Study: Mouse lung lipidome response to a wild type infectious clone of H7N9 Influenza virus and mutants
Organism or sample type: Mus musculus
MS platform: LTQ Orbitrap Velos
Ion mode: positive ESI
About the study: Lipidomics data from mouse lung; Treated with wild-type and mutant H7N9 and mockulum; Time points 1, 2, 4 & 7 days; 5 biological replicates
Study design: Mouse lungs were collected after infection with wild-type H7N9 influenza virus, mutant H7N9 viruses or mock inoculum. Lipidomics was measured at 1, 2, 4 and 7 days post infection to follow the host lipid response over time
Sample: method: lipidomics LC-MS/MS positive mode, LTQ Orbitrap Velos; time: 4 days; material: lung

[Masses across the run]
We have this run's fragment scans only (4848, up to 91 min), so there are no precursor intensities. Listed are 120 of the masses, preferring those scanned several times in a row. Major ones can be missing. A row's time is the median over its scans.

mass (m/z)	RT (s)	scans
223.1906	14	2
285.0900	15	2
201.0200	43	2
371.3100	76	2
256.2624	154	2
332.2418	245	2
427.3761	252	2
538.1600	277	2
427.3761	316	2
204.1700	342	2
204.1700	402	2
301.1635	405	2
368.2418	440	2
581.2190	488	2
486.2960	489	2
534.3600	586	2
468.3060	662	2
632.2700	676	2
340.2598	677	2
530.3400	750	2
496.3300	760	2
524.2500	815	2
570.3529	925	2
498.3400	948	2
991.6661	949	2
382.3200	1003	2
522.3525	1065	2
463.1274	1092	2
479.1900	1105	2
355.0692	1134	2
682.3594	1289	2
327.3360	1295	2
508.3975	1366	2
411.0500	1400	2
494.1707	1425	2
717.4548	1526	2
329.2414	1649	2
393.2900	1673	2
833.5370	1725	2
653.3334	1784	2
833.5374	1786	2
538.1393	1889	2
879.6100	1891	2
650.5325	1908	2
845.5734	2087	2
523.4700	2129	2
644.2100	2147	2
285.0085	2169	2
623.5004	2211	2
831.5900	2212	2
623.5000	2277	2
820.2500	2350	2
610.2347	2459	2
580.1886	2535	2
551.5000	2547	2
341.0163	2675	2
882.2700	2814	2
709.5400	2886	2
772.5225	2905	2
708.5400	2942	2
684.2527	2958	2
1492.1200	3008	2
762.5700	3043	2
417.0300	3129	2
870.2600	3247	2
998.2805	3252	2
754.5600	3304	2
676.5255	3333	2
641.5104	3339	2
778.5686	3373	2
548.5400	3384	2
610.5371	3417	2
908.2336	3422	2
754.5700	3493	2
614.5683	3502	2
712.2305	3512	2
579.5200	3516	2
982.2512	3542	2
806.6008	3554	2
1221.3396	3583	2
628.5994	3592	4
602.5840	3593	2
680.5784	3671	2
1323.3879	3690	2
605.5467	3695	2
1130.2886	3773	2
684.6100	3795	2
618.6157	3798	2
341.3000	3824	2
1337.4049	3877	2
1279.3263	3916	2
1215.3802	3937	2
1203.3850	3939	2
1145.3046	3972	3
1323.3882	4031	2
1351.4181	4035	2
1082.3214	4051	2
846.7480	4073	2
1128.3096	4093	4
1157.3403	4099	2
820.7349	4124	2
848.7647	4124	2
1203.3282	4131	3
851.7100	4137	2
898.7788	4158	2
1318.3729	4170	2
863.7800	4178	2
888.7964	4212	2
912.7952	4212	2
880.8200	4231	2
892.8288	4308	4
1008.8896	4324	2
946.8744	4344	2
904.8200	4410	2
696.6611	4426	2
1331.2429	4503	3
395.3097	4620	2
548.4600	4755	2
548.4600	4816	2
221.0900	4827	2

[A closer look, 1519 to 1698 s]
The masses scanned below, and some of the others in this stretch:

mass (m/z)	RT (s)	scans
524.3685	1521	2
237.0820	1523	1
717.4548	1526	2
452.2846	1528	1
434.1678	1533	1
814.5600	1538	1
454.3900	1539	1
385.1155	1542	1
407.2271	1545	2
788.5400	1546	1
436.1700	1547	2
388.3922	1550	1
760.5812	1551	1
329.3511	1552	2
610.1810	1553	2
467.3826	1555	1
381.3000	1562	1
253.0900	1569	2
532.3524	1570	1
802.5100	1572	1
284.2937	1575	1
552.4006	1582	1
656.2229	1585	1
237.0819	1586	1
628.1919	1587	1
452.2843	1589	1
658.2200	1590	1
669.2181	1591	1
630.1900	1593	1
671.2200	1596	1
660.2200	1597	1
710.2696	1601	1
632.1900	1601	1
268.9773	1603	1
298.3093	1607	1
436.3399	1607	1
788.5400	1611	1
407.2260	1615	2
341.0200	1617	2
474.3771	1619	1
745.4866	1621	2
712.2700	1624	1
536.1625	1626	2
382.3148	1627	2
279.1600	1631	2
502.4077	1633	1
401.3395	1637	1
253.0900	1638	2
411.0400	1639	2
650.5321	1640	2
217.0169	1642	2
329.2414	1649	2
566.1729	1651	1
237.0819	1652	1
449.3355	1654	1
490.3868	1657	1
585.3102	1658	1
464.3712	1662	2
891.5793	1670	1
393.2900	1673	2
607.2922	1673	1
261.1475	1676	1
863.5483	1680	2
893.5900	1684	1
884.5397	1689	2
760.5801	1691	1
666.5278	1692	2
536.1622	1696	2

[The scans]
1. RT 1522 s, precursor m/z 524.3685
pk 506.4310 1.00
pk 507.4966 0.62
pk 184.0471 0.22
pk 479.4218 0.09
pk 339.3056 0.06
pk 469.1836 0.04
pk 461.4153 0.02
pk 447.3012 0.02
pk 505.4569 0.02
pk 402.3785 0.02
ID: Ion formula C26H55NO7P+; adduct and structure open. A better scan would help confirm this. Some main peaks are unassigned, so the spectrum may be mixed.

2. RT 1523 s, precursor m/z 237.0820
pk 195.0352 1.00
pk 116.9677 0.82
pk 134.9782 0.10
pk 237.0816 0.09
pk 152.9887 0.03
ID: Reads as inorganic or metal-containing ion.

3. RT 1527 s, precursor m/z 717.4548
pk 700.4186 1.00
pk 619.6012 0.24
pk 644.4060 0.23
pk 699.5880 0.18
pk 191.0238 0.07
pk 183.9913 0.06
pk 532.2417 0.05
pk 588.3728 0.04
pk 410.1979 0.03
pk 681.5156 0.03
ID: Best ion formula, uncertain: C42H61N4O6+. A better scan would help confirm this.

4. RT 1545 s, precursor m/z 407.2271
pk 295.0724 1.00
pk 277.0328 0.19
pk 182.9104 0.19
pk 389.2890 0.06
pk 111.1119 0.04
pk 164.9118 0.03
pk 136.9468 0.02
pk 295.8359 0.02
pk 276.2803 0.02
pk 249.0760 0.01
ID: Ion formula C20H39O4S2+; adduct and structure open. A better scan would help confirm this. Some main peaks are unassigned, so the spectrum may be mixed.

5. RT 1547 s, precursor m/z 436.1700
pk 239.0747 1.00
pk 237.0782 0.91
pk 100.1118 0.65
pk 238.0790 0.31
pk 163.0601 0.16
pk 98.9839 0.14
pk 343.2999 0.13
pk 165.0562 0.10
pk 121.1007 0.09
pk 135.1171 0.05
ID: Low-mass fragments fit 135.1171 C10H15+, 121.1007 C9H13+, 100.1118 C6H14N+. Formula candidates: C20H26N3O8+ 0.14. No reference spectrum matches.

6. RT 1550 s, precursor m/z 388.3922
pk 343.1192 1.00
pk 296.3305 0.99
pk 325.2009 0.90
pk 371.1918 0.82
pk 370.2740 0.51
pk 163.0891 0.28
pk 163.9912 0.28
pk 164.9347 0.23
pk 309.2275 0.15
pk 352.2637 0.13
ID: Best ion formula, uncertain: C27H50N+.

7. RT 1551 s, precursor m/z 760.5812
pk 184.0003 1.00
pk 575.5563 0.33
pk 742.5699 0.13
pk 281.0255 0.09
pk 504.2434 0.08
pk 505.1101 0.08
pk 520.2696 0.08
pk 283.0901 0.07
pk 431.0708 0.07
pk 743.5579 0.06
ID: Ion formula C42H83NO8P+; adduct and structure open. Likely class: Glycerophospholipids.
Assigned peaks:
- 184.0003: C3H7NO6P+
- 742.5699: C42H81NO7P+ (loss of H2O)
- 743.5579: C42H80O8P+ (loss of NH3)

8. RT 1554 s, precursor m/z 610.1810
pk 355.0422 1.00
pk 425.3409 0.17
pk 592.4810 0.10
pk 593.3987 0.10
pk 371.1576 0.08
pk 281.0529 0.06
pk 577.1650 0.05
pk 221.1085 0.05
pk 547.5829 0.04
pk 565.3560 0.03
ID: Reads as siloxane background ion. A better scan would help confirm this.

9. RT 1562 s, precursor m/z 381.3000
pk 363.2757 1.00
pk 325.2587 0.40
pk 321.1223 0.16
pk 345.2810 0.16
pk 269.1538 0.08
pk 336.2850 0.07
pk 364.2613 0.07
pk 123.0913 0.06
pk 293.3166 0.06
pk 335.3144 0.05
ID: Neutral losses: 2 H2O to 345.2810. Low-mass fragments fit 123.0913 C7H11N2+. No formula scored well. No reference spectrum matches.

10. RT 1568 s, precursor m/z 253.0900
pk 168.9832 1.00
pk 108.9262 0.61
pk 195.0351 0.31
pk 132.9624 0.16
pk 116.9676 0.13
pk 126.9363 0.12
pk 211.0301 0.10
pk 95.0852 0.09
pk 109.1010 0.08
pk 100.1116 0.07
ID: Low-mass fragments fit 109.1010 C8H13+, 95.0852 C7H11+. No formula scored well. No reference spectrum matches.

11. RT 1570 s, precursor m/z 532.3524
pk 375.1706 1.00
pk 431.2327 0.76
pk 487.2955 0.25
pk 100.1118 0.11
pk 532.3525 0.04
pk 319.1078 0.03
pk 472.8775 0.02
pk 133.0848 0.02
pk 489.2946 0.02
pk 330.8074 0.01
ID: Neutral losses: C2H7N to 487.2955. Low-mass fragments fit 100.1118 C6H14N+. Formula candidates: C31H51NO4P+ 0.35. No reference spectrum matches.

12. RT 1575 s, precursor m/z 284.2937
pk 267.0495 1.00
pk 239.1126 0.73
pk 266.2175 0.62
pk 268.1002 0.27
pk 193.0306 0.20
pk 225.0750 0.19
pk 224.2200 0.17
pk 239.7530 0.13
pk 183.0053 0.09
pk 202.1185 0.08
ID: Best ion formula, uncertain: C18H38NO+. Some main peaks are unassigned, so the spectrum may be mixed.

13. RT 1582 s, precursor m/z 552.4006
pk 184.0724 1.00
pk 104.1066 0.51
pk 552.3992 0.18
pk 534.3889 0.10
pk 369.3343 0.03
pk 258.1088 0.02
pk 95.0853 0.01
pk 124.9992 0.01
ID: Lipid: LPC 20:0 (C28H58NO7P, [M+H]+). Branching and the place of the chain on the backbone are not determined.
Assigned peaks:
- 104.1066: C5H14NO+
- 184.0724: C5H15NO4P+
- 534.3889: C28H57NO6P+ (loss of H2O)
- 552.3992: C28H59NO7P+ precursor

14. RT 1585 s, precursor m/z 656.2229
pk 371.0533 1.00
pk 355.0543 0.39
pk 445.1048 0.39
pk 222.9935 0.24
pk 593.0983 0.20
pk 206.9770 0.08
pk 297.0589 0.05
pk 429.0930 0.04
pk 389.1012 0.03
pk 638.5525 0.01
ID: Reads as siloxane background ion. A better scan would help confirm this.

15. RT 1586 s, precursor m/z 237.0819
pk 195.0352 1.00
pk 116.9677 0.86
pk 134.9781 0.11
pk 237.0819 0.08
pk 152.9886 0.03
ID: Reads as inorganic or metal-containing ion.

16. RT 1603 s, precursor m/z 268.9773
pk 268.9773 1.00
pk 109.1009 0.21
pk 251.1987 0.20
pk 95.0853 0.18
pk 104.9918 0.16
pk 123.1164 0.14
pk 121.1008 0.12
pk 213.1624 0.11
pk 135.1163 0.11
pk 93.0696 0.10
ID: No formula scored well. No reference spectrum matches.

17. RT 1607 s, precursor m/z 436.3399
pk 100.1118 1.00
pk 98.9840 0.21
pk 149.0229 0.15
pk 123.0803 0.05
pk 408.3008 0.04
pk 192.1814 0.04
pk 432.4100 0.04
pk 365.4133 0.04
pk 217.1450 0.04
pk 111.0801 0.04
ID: Best ion formula, uncertain: C26H46NO4+. This spectrum alone may not be enough to confirm it.
Assigned peaks:
- 123.0803: C8H11O+
- 149.0229: C8H5O3+

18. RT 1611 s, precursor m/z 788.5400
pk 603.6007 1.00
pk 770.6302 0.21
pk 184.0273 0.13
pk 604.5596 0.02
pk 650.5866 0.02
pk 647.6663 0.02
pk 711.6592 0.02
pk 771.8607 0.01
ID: Best ion formula, uncertain: C42H79NO10P+. A better scan would help confirm this.

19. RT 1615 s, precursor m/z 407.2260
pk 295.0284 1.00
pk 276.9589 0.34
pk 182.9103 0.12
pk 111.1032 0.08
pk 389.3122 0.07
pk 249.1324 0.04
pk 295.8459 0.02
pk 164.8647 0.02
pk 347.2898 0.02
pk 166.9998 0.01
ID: Ion formula C20H39O4S2+; adduct and structure open. A better scan would help confirm this. Some main peaks are unassigned, so the spectrum may be mixed.

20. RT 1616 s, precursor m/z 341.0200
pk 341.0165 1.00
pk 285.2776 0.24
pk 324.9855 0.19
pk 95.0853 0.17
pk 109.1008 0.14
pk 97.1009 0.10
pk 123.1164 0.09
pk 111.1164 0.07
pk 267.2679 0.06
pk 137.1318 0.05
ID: Low-mass fragments fit 137.1318 C10H17+, 123.1164 C9H15+, 111.1164 C8H15+, 109.1008 C8H13+, 97.1009 C7H13+, 95.0853 C7H11+. No formula scored well. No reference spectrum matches.

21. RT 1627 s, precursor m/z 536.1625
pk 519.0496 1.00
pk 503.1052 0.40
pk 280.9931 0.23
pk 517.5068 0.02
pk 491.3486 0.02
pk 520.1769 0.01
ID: Reads as siloxane background ion. A better scan would help confirm this.

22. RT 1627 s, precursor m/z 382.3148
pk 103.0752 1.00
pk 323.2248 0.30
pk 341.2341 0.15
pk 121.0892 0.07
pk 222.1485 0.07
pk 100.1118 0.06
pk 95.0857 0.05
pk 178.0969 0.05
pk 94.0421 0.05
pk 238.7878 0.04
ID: Low-mass fragments fit 103.0752 C5H11O2+, 100.1118 C6H14N+, 95.0857 C7H11+. No formula scored well. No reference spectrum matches.

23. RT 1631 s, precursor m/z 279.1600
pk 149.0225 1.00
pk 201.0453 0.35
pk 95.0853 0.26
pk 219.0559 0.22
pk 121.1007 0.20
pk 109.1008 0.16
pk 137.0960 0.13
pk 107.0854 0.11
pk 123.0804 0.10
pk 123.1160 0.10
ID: Low-mass fragments fit 137.0960 C9H13O+, 123.1160 C9H15+, 123.0804 C8H11O+, 121.1007 C9H13+, 109.1008 C8H13+, 107.0854 C8H11+, 95.0853 C7H11+. No formula scored well. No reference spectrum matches.

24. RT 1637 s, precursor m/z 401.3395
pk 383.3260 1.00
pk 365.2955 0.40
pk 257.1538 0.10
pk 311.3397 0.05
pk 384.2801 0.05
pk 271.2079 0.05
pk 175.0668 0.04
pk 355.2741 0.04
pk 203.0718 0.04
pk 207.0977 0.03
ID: Ion formula C27H45O2+; adduct and structure open. A better scan would help confirm this.

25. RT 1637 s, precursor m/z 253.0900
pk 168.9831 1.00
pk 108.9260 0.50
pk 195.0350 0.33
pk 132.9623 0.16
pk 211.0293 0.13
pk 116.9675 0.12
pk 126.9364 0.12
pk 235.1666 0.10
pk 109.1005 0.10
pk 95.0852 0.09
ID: Low-mass fragments fit 109.1005 C8H13+, 95.0852 C7H11+. No formula scored well. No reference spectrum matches.

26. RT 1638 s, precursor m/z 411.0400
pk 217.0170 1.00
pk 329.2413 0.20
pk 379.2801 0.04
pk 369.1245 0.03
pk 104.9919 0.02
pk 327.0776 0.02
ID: Reads as inorganic or metal-containing ion. A better scan would help confirm this.

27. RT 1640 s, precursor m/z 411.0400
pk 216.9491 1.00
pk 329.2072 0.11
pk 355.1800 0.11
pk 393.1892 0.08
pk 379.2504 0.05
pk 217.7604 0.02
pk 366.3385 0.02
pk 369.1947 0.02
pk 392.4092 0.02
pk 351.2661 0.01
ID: Reads as inorganic or metal-containing ion. A better scan would help confirm this.

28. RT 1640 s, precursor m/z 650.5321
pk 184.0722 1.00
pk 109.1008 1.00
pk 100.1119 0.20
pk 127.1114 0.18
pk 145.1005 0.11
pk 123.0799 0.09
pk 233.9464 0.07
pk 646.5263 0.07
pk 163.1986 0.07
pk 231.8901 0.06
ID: Low-mass fragments fit 145.1005 C11H13+, 127.1114 C8H15O+, 123.0799 C8H11O+, 109.1008 C8H13+, 100.1119 C6H14N+. No formula scored well. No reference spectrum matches.

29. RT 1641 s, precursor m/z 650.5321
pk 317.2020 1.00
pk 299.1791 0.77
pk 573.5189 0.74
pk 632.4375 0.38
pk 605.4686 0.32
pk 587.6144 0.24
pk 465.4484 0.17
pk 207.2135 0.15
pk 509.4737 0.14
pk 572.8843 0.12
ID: Best ion formula, uncertain: C39H72NO6+. A better scan would help confirm this.

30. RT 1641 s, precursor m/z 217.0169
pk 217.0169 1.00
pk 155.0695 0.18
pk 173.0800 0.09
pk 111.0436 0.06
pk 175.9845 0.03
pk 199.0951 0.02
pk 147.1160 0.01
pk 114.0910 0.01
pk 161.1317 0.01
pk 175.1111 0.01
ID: Low-mass fragments fit 111.0436 C6H7O2+. No formula scored well. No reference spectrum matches.

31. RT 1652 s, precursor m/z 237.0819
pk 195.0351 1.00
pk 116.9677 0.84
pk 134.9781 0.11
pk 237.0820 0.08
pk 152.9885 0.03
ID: Reads as inorganic or metal-containing ion.

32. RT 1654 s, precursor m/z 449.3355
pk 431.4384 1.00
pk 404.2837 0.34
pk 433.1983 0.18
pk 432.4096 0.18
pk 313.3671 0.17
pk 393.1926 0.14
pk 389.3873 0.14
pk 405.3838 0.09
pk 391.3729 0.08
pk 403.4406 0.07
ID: Best ion formula, uncertain: C26H45N2O4+. Some main peaks are unassigned, so the spectrum may be mixed.

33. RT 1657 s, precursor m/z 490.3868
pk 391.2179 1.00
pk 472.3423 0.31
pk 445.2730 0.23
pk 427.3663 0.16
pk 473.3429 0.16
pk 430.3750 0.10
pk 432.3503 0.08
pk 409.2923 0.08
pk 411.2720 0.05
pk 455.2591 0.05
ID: Best ion formula, uncertain: C30H52NO4+. Some main peaks are unassigned, so the spectrum may be mixed.

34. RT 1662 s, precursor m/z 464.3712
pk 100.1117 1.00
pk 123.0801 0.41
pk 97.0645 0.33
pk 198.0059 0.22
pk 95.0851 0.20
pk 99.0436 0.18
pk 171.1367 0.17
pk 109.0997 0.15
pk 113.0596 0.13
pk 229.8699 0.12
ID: Best ion formula, uncertain: C28H50NO4+. A better scan would help confirm this.
Assigned peaks:
- 95.0851: C7H11+
- 97.0645: C6H9O+
- 99.0436: C5H7O2+
- 100.1117: C6H14N+
- 113.0596: C6H9O2+
- 123.0801: C8H11O+
- 171.1367: C10H19O2+

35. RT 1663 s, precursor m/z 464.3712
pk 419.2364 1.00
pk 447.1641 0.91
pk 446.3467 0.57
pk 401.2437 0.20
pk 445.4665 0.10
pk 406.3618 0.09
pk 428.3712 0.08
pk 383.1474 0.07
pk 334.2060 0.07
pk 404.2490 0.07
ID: Best ion formula, uncertain: C28H50NO4+. Some main peaks are unassigned, so the spectrum may be mixed.

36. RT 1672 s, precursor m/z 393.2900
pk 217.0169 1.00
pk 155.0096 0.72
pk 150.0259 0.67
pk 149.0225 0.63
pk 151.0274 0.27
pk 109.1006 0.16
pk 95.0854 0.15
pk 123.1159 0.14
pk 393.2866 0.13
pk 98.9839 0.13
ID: Low-mass fragments fit 123.1159 C9H15+, 109.1006 C8H13+, 95.0854 C7H11+. No formula scored well. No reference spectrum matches.

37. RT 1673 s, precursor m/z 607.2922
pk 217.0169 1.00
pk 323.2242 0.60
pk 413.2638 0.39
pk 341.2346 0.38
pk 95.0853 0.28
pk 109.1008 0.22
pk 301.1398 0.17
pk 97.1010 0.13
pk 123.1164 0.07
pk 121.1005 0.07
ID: Low-mass fragments fit 123.1164 C9H15+, 121.1005 C9H13+, 109.1008 C8H13+, 97.1010 C7H13+, 95.0853 C7H11+. No formula scored well. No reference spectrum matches.

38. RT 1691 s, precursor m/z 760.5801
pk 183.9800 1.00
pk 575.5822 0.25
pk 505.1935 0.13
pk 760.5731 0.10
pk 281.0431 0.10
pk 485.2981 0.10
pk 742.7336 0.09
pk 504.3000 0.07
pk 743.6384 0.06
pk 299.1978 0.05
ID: Best ion formula, uncertain: C42H83NO8P+. A better scan would help confirm this.

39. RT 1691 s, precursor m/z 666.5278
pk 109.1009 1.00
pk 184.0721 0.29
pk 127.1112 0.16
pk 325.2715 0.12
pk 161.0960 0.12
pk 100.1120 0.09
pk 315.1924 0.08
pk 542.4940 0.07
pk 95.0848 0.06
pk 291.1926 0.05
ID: Best ion formula, uncertain: C39H72NO7+. Likely class: Fatty Acyls.
Candidates for C39H68O7 [M+NH4]+, with the chance of each:
- Uvaricin, CCCCCCCCCCC(OC(C)=O)C1CCC(C2CCC(C(O)CCCCCCCCCCCCC3=CC(C)OC3=O)O2)O1 0.32
- CCCCCCCCCCC(OC(C)=O)C1CCC(C2CCC(C(O)CCCCCCCCCCCCC3C=C(C)OC3=O)O2)O1 0.04
- not listed 0.64
Assigned peaks:
- 95.0848: C7H11+
- 109.1009: C8H13+
- 127.1112: C8H15O+
- 161.0960: C11H13O+
- 325.2715: C20H37O3+

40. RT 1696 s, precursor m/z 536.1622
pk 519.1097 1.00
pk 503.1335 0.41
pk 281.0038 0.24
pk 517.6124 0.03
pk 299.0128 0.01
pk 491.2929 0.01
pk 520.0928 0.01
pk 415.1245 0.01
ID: Reads as siloxane background ion. A better scan would help confirm this.

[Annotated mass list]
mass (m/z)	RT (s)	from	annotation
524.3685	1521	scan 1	probably C26H55NO7P+ (the spectrum may be mixed)
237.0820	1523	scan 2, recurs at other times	probably an inorganic or metal-containing ion (perhaps background, or a peak's tail)
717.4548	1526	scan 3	tentatively C42H61N4O6+
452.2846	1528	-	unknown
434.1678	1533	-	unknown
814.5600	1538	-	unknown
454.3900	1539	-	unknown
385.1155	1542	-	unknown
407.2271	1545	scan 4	probably C20H39O4S2+ (the spectrum may be mixed)
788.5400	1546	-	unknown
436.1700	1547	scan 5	unknown
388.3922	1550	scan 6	tentatively C27H50N+
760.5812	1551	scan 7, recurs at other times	C42H83NO8P+ (perhaps background, or a peak's tail)
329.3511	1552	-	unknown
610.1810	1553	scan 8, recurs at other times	probably a siloxane background ion (perhaps background, or a peak's tail)
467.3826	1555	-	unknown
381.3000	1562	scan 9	unknown
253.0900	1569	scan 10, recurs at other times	unknown (perhaps background, or a peak's tail)
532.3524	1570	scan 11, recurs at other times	unknown (perhaps background, or a peak's tail)
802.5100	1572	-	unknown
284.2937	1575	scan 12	tentatively C18H38NO+ (the spectrum may be mixed)
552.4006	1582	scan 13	LPC 20:0, C28H58NO7P [M+H]+
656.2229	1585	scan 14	probably a siloxane background ion
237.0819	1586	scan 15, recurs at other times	probably an inorganic or metal-containing ion (perhaps background, or a peak's tail)
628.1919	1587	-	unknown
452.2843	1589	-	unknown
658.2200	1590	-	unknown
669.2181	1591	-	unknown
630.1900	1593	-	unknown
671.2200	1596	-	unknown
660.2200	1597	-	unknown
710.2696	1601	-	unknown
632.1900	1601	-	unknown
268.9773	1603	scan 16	unknown
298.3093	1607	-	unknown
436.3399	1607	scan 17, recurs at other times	tentatively C26H46NO4+ (perhaps background, or a peak's tail)
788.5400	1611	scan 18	tentatively C42H79NO10P+
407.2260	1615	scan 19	probably C20H39O4S2+ (the spectrum may be mixed)
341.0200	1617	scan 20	unknown
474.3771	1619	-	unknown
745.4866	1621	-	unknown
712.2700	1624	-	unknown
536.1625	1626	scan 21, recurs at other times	probably a siloxane background ion (perhaps background, or a peak's tail)
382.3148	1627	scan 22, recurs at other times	unknown (perhaps background, or a peak's tail)
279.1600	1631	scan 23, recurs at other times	unknown (perhaps background, or a peak's tail)
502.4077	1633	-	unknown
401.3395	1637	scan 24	probably C27H45O2+
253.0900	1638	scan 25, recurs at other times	unknown (perhaps background, or a peak's tail)
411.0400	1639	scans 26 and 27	probably an inorganic or metal-containing ion
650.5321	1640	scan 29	tentatively C39H72NO6+
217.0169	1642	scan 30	unknown
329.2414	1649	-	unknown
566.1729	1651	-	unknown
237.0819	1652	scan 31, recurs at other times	probably an inorganic or metal-containing ion (perhaps background, or a peak's tail)
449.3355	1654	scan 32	tentatively C26H45N2O4+ (the spectrum may be mixed)
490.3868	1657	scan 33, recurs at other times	tentatively C30H52NO4+ (the spectrum may be mixed) (perhaps background, or a peak's tail)
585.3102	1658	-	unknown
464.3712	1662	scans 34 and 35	tentatively C28H50NO4+
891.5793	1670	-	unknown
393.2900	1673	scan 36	unknown
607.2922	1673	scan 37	unknown
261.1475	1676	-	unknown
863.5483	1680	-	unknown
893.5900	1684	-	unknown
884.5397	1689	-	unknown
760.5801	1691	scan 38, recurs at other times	tentatively C42H83NO8P+ (perhaps background, or a peak's tail)
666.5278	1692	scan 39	tentatively C39H72NO7+
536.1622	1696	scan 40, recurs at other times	probably a siloxane background ion (perhaps background, or a peak's tail)